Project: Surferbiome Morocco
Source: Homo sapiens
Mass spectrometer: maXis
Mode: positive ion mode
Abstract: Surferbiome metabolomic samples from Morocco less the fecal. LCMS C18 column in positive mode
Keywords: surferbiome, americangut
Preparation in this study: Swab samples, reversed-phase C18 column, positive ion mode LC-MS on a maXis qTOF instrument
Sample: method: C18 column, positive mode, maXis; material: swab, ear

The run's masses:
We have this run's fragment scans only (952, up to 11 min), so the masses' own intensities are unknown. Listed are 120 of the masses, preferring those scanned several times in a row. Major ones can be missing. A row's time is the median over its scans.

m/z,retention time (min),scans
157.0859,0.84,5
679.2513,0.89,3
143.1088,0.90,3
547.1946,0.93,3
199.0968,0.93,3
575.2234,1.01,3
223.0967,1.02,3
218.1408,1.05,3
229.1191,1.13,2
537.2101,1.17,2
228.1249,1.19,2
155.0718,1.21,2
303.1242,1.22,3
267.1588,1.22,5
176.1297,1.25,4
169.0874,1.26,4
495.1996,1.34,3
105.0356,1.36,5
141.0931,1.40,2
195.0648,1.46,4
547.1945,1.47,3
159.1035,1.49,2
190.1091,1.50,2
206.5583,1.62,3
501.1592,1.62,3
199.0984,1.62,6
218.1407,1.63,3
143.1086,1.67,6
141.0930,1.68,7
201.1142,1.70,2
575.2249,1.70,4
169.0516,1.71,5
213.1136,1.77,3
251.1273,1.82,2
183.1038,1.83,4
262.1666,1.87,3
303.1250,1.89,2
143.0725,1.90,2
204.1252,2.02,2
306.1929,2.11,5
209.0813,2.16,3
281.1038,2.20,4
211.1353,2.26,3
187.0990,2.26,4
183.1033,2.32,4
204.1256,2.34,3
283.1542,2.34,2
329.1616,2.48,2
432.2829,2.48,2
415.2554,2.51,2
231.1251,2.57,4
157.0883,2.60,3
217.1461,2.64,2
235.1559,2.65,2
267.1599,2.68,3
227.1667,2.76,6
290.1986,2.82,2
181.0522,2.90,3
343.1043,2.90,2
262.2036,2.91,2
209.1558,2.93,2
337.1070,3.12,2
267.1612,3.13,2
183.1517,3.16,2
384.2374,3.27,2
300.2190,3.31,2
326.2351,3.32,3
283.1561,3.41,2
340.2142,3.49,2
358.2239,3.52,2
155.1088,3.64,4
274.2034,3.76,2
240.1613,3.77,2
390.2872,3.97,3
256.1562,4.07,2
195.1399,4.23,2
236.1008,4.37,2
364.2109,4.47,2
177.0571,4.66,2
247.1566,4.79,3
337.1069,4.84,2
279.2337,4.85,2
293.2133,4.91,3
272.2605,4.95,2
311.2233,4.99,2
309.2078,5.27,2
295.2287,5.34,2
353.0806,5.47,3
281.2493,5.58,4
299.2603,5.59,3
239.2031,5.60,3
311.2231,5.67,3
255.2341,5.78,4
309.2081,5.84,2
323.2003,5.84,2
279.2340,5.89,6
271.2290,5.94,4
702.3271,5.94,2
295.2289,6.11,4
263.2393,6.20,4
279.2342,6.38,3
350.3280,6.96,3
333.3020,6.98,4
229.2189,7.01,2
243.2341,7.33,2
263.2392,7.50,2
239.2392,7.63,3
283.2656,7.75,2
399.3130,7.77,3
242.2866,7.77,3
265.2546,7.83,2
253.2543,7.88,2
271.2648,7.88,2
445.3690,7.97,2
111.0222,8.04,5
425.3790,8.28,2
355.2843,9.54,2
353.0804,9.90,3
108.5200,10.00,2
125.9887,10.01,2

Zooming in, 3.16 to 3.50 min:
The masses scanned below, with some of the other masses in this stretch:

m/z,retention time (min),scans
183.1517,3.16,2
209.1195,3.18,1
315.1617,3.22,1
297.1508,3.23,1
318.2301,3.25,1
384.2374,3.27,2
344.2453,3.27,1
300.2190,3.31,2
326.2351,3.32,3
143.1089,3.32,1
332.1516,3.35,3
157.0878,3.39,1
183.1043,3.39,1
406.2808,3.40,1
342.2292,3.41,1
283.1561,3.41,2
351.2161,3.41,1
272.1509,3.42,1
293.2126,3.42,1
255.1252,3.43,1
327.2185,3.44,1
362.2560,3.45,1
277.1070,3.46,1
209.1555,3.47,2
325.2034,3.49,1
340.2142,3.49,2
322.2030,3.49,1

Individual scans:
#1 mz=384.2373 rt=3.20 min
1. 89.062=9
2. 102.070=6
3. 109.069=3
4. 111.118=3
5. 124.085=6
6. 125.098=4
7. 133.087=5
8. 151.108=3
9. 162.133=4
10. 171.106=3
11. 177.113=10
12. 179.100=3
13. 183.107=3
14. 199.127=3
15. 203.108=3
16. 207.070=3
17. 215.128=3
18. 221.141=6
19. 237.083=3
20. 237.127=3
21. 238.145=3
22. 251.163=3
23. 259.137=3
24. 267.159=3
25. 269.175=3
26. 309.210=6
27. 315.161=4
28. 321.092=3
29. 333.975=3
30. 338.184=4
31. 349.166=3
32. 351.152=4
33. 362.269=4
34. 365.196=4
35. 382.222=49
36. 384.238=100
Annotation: Ion formula probably C18H35NNaO6+. Another ion of the same compound would help confirm this.

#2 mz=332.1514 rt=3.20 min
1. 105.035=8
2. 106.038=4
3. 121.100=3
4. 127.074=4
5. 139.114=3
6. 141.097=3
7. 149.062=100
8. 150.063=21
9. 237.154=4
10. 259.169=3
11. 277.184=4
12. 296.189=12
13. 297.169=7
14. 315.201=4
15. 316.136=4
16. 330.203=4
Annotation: Ion formula probably C18H22NO5+.
Fragment ions: 149.062: C9H9O2+ (C9H13NO3 lost) | 105.035: C7H5O+

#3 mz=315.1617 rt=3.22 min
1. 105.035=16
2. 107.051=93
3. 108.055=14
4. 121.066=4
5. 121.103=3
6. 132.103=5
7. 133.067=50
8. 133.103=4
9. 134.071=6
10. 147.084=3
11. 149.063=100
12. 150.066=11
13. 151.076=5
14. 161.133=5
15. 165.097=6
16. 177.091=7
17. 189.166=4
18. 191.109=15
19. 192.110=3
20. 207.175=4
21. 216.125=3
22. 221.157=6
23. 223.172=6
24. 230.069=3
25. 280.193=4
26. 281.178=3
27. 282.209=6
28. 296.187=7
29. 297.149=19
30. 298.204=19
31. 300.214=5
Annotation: Likely Platyphyllonol, O=C(CCc1ccc(O)cc1)CC(O)CCc1ccc(O)cc1 or a close isomer (C19H22O4, [M+H]+).
Fragment ions: 297.149: C19H21O3+ (H2O lost) | 191.109: C12H15O2+ (C7H8O2 lost) | 177.091: C11H13O2+ (C8H10O2 lost) | 161.133: C12H17+ (C7H6O4 lost) | 151.076: C9H11O2+ (C10H12O2 lost) | 149.063: C9H9O2+ (C10H14O2 lost) | 133.067: C9H9O+ (C10H14O3 lost) | 107.051: C7H7O+ | 105.035: C7H5O+
Ranked candidates for C19H22O4 [M+H]+: Platyphyllonol, O=C(CCc1ccc(O)cc1)CC(O)CCc1ccc(O)cc1 (0.17) | not listed (0.83)

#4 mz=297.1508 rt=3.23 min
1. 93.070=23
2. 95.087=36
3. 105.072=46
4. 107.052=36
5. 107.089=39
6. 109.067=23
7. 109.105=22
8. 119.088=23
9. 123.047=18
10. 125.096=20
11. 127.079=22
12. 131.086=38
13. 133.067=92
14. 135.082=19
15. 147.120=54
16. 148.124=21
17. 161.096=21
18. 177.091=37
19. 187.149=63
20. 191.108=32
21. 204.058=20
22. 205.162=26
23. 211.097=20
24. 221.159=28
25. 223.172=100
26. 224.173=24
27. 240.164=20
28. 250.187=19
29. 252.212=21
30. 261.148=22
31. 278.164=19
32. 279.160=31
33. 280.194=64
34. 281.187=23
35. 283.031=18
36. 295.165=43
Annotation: Ion formula probably C19H21O3+. A better scan would help confirm this. Some main peaks are unassigned, so the spectrum may be mixed.

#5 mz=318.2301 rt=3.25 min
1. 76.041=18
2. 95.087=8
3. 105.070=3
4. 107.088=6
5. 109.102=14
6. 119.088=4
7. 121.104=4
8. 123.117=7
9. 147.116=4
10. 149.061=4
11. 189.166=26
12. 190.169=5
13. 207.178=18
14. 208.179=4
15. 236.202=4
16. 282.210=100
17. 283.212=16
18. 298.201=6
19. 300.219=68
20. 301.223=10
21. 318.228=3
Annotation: Ion C16H32NO5+, likely [M+H]+ of C16H31NO5; structure open.
Fragment ions: 318.228: C16H32NO5+ precursor | 300.219: C16H30NO4+ (H2O lost) | 282.210: C16H28NO3+ (2 H2O lost) | 207.178: C14H23O+ | 189.166: C14H21+ | 123.117: C9H15+ (C7H17NO5 lost) | 109.102: C8H13+ | 107.088: C8H11+ | 95.087: C7H11+ | 76.041: C2H6NO2+

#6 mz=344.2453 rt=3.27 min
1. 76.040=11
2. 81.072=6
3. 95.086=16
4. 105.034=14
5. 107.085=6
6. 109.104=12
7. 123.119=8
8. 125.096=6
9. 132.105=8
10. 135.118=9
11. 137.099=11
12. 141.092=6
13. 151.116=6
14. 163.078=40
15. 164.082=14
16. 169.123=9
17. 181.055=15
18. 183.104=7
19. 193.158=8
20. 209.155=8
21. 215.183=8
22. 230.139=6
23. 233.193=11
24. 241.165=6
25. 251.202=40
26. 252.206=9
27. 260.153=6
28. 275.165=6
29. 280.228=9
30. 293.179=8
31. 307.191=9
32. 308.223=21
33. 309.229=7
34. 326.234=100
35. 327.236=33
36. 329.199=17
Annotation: Ion formula probably C18H34NO5+.
Fragment ions: 326.234: C18H32NO4+ (H2O lost) | 308.223: C18H30NO3+ (2 H2O lost) | 280.228: C17H30NO2+ (CH2O2 + H2O lost) | 260.153: C12H22NO5+ (C6H12 lost) | 251.202: C16H27O2+ (C2H7NO3 lost) | 233.193: C16H25O+ | 230.139: C11H20NO4+ (C7H14O lost) | 215.183: C16H23+ | 209.155: C13H21O2+ (C5H13NO3 lost) | 183.104: C10H15O3+ (C8H19NO2 lost) | 169.123: C10H17O2+ (C8H17NO3 lost) | 163.078: C10H11O2+ | 141.092: C8H13O2+ | 137.099: C9H13O+ | 135.118: C10H15+ | 125.096: C8H13O+ | 123.119: C9H15+ | 107.085: C8H11+ | 105.034: C7H5O+ | 95.086: C7H11+ | 76.040: C2H6NO2+

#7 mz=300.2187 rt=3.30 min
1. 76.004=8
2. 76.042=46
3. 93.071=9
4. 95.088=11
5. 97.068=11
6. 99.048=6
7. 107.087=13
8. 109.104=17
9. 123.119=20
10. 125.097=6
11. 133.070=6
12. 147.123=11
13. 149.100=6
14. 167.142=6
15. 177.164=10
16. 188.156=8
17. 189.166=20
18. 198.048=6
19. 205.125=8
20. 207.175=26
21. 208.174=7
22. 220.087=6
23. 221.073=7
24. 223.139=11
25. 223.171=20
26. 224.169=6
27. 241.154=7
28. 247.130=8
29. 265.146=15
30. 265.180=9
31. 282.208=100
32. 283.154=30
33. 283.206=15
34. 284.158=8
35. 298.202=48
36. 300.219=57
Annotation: Comes out with scan 5, and together they fit one molecule, C16H31NO5, as [M+H]+ there and [M+H-H2O]+ here. The ion is then C16H30NO4+.
Fragment ions: 300.219: C16H30NO4+ precursor | 282.208: C16H28NO3+ (H2O lost) | 265.180: C16H25O3+ (H2O + NH3 lost) | 223.171: C14H23O2+ (C2H7NO2 lost) | 207.175: C14H23O+ (C2H7NO3 lost) | 205.125: C13H17O2+ | 189.166: C14H21+ | 177.164: C13H21+ (C3H9NO4 lost) | 125.097: C8H13O+ (C8H17NO3 lost) | 123.119: C9H15+ (C7H15NO4 lost) | 107.087: C8H11+ (C8H19NO4 lost) | 95.088: C7H11+ | 93.071: C7H9+ | 76.004: CH2NO3+

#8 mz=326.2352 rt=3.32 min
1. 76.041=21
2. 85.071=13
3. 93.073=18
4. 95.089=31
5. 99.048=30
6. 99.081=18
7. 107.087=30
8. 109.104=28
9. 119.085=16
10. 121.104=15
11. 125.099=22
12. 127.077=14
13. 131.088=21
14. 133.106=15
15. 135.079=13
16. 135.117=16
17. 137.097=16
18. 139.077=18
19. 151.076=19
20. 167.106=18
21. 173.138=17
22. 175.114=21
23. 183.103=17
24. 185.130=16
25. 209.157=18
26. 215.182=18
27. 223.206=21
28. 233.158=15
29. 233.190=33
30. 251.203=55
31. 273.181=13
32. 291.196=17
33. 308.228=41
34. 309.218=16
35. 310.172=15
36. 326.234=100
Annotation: Composition C18H32NO4+; not identified further.
Fragment ions: 326.234: C18H32NO4+ precursor | 308.228: C18H30NO3+ (H2O lost) | 291.196: C18H27O3+ (H2O + NH3 lost) | 251.203: C16H27O2+ (C2H5NO2 lost) | 233.190: C16H25O+ (C2H7NO3 lost) | 233.158: C15H21O2+ | 223.206: C15H27O+ (C3H5NO3 lost) | 215.182: C16H23+ | 209.157: C13H21O2+ (C5H11NO2 lost) | 183.103: C10H15O3+ (C8H17NO lost) | 175.114: C12H15O+ | 151.076: C9H11O2+ (C9H21NO2 lost) | 139.077: C8H11O2+ (C10H21NO2 lost) | 137.097: C9H13O+ (C9H19NO3 lost) | 135.117: C10H15+ (C8H17NO4 lost) | 131.088: C10H11+ | 127.077: C7H11O2+ (C11H21NO2 lost) | 121.104: C9H13+ | 119.085: C9H11+ | 109.104: C8H13+ | 107.087: C8H11+ | 99.081: C6H11O+ | 76.041: C2H6NO2+

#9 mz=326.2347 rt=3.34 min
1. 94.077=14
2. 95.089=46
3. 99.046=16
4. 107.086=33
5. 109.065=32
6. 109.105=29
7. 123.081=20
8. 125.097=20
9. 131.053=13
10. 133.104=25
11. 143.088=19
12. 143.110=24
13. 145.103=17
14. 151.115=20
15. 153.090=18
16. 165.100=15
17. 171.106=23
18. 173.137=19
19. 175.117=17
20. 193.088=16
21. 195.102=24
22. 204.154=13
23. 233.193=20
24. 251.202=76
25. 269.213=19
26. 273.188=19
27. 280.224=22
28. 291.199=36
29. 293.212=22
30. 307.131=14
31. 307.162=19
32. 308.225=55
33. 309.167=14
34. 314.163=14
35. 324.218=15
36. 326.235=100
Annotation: A weak lead: FA 16:2;O amide of glycine, C18H31NO4, [M+H]+.
Fragment ions: 326.235: C18H32NO4+ precursor | 308.225: C18H30NO3+ (H2O lost) | 291.199: C18H27O3+ (H2O + NH3 lost) | 273.188: C18H25O2+ (2 H2O + NH3 lost) | 269.213: C16H29O3+ (C2H3NO lost) | 251.202: C16H27O2+ (C2H5NO2 lost) | 233.193: C16H25O+ (C2H7NO3 lost) | 195.102: C11H15O3+ (C7H17NO lost) | 145.103: C11H13+ | 143.088: C11H11+ | 133.104: C10H13+ (C8H19NO4 lost) | 125.097: C8H13O+ | 123.081: C8H11O+ | 109.065: C7H9O+ | 107.086: C8H11+ | 99.046: C5H7O2+

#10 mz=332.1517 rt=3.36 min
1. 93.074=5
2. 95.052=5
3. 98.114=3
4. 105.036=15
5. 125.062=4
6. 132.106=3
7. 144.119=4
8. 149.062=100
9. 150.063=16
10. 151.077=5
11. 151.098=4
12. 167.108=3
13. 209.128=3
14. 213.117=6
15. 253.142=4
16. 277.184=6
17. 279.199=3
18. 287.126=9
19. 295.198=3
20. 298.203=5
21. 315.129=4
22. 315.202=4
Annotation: Ion formula probably C18H22NO5+.
Fragment ions: 151.077: C9H11O2+ (C9H11NO3 lost) | 149.062: C9H9O2+ (C9H13NO3 lost) | 125.062: C7H9O2+ | 105.036: C7H5O+

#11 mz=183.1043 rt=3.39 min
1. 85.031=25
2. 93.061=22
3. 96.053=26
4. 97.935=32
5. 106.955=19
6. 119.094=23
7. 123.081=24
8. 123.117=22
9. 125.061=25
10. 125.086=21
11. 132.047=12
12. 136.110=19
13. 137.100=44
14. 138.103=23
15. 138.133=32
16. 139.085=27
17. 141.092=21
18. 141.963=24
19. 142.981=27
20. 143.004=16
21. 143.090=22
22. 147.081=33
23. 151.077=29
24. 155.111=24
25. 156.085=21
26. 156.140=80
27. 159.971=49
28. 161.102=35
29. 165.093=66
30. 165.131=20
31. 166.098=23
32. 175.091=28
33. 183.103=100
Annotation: Ion formula probably C10H15O3+. A better scan would help confirm this.

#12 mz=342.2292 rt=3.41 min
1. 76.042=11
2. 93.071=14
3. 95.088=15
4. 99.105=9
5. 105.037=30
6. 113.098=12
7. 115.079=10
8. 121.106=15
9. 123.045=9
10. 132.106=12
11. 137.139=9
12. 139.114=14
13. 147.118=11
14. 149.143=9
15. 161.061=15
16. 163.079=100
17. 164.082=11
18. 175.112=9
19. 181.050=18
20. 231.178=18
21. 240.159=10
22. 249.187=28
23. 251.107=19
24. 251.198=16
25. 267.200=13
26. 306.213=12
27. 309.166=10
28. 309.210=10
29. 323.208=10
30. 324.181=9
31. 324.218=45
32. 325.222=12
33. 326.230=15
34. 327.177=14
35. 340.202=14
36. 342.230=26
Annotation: Ion formula probably C18H32NO5+.

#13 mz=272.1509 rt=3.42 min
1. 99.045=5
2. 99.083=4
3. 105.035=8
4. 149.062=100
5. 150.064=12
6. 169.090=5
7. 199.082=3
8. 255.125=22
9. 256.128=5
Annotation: [M+NH4]+ of C13H18O5, probably 2-[2-(2-hydroxyethoxy)ethoxy]ethyl benzoate, O=C(OCCOCCOCCO)c1ccccc1.
Fragment ions: 255.125: C13H19O5+ (NH3 lost) | 149.062: C9H9O2+ (piece *CCOC(=O)c1ccccc1) | 105.035: C7H5O+ benzoyl | 99.045: C5H7O2+ (C8H15NO3 lost)
Ranked candidates for C13H18O5 [M+NH4]+: 2-[2-(2-hydroxyethoxy)ethoxy]ethyl benzoate, O=C(OCCOCCOCCO)c1ccccc1 (0.71) | not listed (0.29)

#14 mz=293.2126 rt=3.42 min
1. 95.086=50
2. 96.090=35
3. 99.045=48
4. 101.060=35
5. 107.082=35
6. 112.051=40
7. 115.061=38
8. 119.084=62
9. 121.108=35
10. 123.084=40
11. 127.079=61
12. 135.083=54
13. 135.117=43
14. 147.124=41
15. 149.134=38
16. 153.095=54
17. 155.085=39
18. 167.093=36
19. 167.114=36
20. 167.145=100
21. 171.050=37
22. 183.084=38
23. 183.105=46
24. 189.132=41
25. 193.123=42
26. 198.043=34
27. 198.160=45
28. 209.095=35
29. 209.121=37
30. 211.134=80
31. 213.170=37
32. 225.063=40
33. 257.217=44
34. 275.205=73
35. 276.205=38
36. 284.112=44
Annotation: Ion formula probably C18H29O3+.

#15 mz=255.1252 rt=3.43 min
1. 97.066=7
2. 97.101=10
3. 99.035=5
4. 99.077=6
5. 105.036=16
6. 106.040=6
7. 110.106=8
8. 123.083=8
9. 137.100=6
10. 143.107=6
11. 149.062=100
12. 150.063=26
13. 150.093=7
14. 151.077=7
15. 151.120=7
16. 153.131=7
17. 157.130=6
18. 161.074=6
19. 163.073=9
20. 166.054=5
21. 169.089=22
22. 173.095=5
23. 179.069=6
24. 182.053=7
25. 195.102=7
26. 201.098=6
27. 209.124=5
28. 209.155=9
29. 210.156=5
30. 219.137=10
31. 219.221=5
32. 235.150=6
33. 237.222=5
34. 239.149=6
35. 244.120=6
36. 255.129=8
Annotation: Appears at about the same time as scan 13, and together they fit one molecule, C13H18O5, as [M+NH4]+ there and [M+H]+ here. The ion is then C13H19O5+.
Fragment ions: 195.102: C11H15O3+ (C2H4O2 lost) | 151.077: C9H11O2+ (C4H8O3 lost) | 149.062: C9H9O2+ (C4H10O3 lost) | 143.107: C8H15O2+ (C5H4O3 lost) | 123.083: C8H11O+ (C5H8O4 lost) | 97.101: C7H13+ (C6H6O5 lost) | 97.066: C6H9O+ (C7H10O4 lost)
Ranked candidates for C13H18O5 [M+H]+: 2-[2-(2-hydroxyethoxy)ethoxy]ethyl benzoate, O=C(OCCOCCOCCO)c1ccccc1 (0.17) | not listed (0.83)

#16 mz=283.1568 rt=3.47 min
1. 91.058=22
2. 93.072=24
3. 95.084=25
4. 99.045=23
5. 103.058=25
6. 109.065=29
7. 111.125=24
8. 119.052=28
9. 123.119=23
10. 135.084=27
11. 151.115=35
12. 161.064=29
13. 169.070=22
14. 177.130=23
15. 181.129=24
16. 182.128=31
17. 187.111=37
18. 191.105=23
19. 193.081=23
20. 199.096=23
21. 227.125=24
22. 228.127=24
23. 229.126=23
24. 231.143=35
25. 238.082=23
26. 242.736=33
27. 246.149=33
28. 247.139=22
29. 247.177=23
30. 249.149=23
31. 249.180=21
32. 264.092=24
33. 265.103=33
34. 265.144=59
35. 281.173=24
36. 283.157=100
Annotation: Ion formula probably C15H23O5+. Some main peaks are unassigned, so the spectrum may be mixed.

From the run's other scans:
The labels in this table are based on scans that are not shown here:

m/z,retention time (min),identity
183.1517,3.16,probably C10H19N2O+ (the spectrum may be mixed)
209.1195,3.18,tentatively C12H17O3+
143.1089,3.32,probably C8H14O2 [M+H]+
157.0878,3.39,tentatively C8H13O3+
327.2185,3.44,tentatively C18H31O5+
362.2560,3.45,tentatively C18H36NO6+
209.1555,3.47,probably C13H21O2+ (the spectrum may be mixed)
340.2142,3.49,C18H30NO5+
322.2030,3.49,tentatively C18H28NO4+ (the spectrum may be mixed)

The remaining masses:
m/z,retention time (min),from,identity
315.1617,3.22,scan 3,"likely Platyphyllonol or an isomer, C19H22O4 [M+H]+"
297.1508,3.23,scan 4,tentatively C19H21O3+ (the spectrum may be mixed)
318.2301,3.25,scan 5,probably C16H31NO5 [M+H]+
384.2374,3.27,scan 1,tentatively C18H35NNaO6+
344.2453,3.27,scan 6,tentatively C18H34NO5+
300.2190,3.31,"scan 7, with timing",probably [M+H-H2O]+ of the molecule that gives 318.2301 (C16H31NO5)
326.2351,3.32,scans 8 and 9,"tentatively FA 16:2;O amide of glycine, C18H31NO4 [M+H]+"
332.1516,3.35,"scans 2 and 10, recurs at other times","tentatively C18H22NO5+ (perhaps background, or a peak's tail)"
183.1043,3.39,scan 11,tentatively C10H15O3+
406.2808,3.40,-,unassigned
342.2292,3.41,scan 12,tentatively C18H32NO5+
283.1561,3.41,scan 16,tentatively C15H23O5+ (the spectrum may be mixed)
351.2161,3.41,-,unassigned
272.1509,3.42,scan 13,"likely 2-[2-(2-hydroxyethoxy)ethoxy]ethyl benzoate, C13H18O5 [M+NH4]+, usually a lab contaminant"
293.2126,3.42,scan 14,tentatively C18H29O3+
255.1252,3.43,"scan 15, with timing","probably [M+H]+ of the molecule that gives 272.1509 (likely 2-[2-(2-hydroxyethoxy)ethoxy]ethyl benzoate), usually a lab contaminant"
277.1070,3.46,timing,"probably [M+Na]+ of the molecule that gives 272.1509 (likely 2-[2-(2-hydroxyethoxy)ethoxy]ethyl benzoate), usually a lab contaminant"
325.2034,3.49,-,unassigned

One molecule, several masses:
- At 3.25 min, 2 masses probably come from one molecule, C16H31NO5: 318.2301 [M+H]+ and 300.2190 [M+H-H2O]+.
- At 3.42 min, 3 masses probably come from one molecule, likely 2-[2-(2-hydroxyethoxy)ethoxy]ethyl benzoate (C13H18O5), usually a lab contaminant: 272.1509 [M+NH4]+, 255.1252 [M+H]+ and 277.1070 [M+Na]+.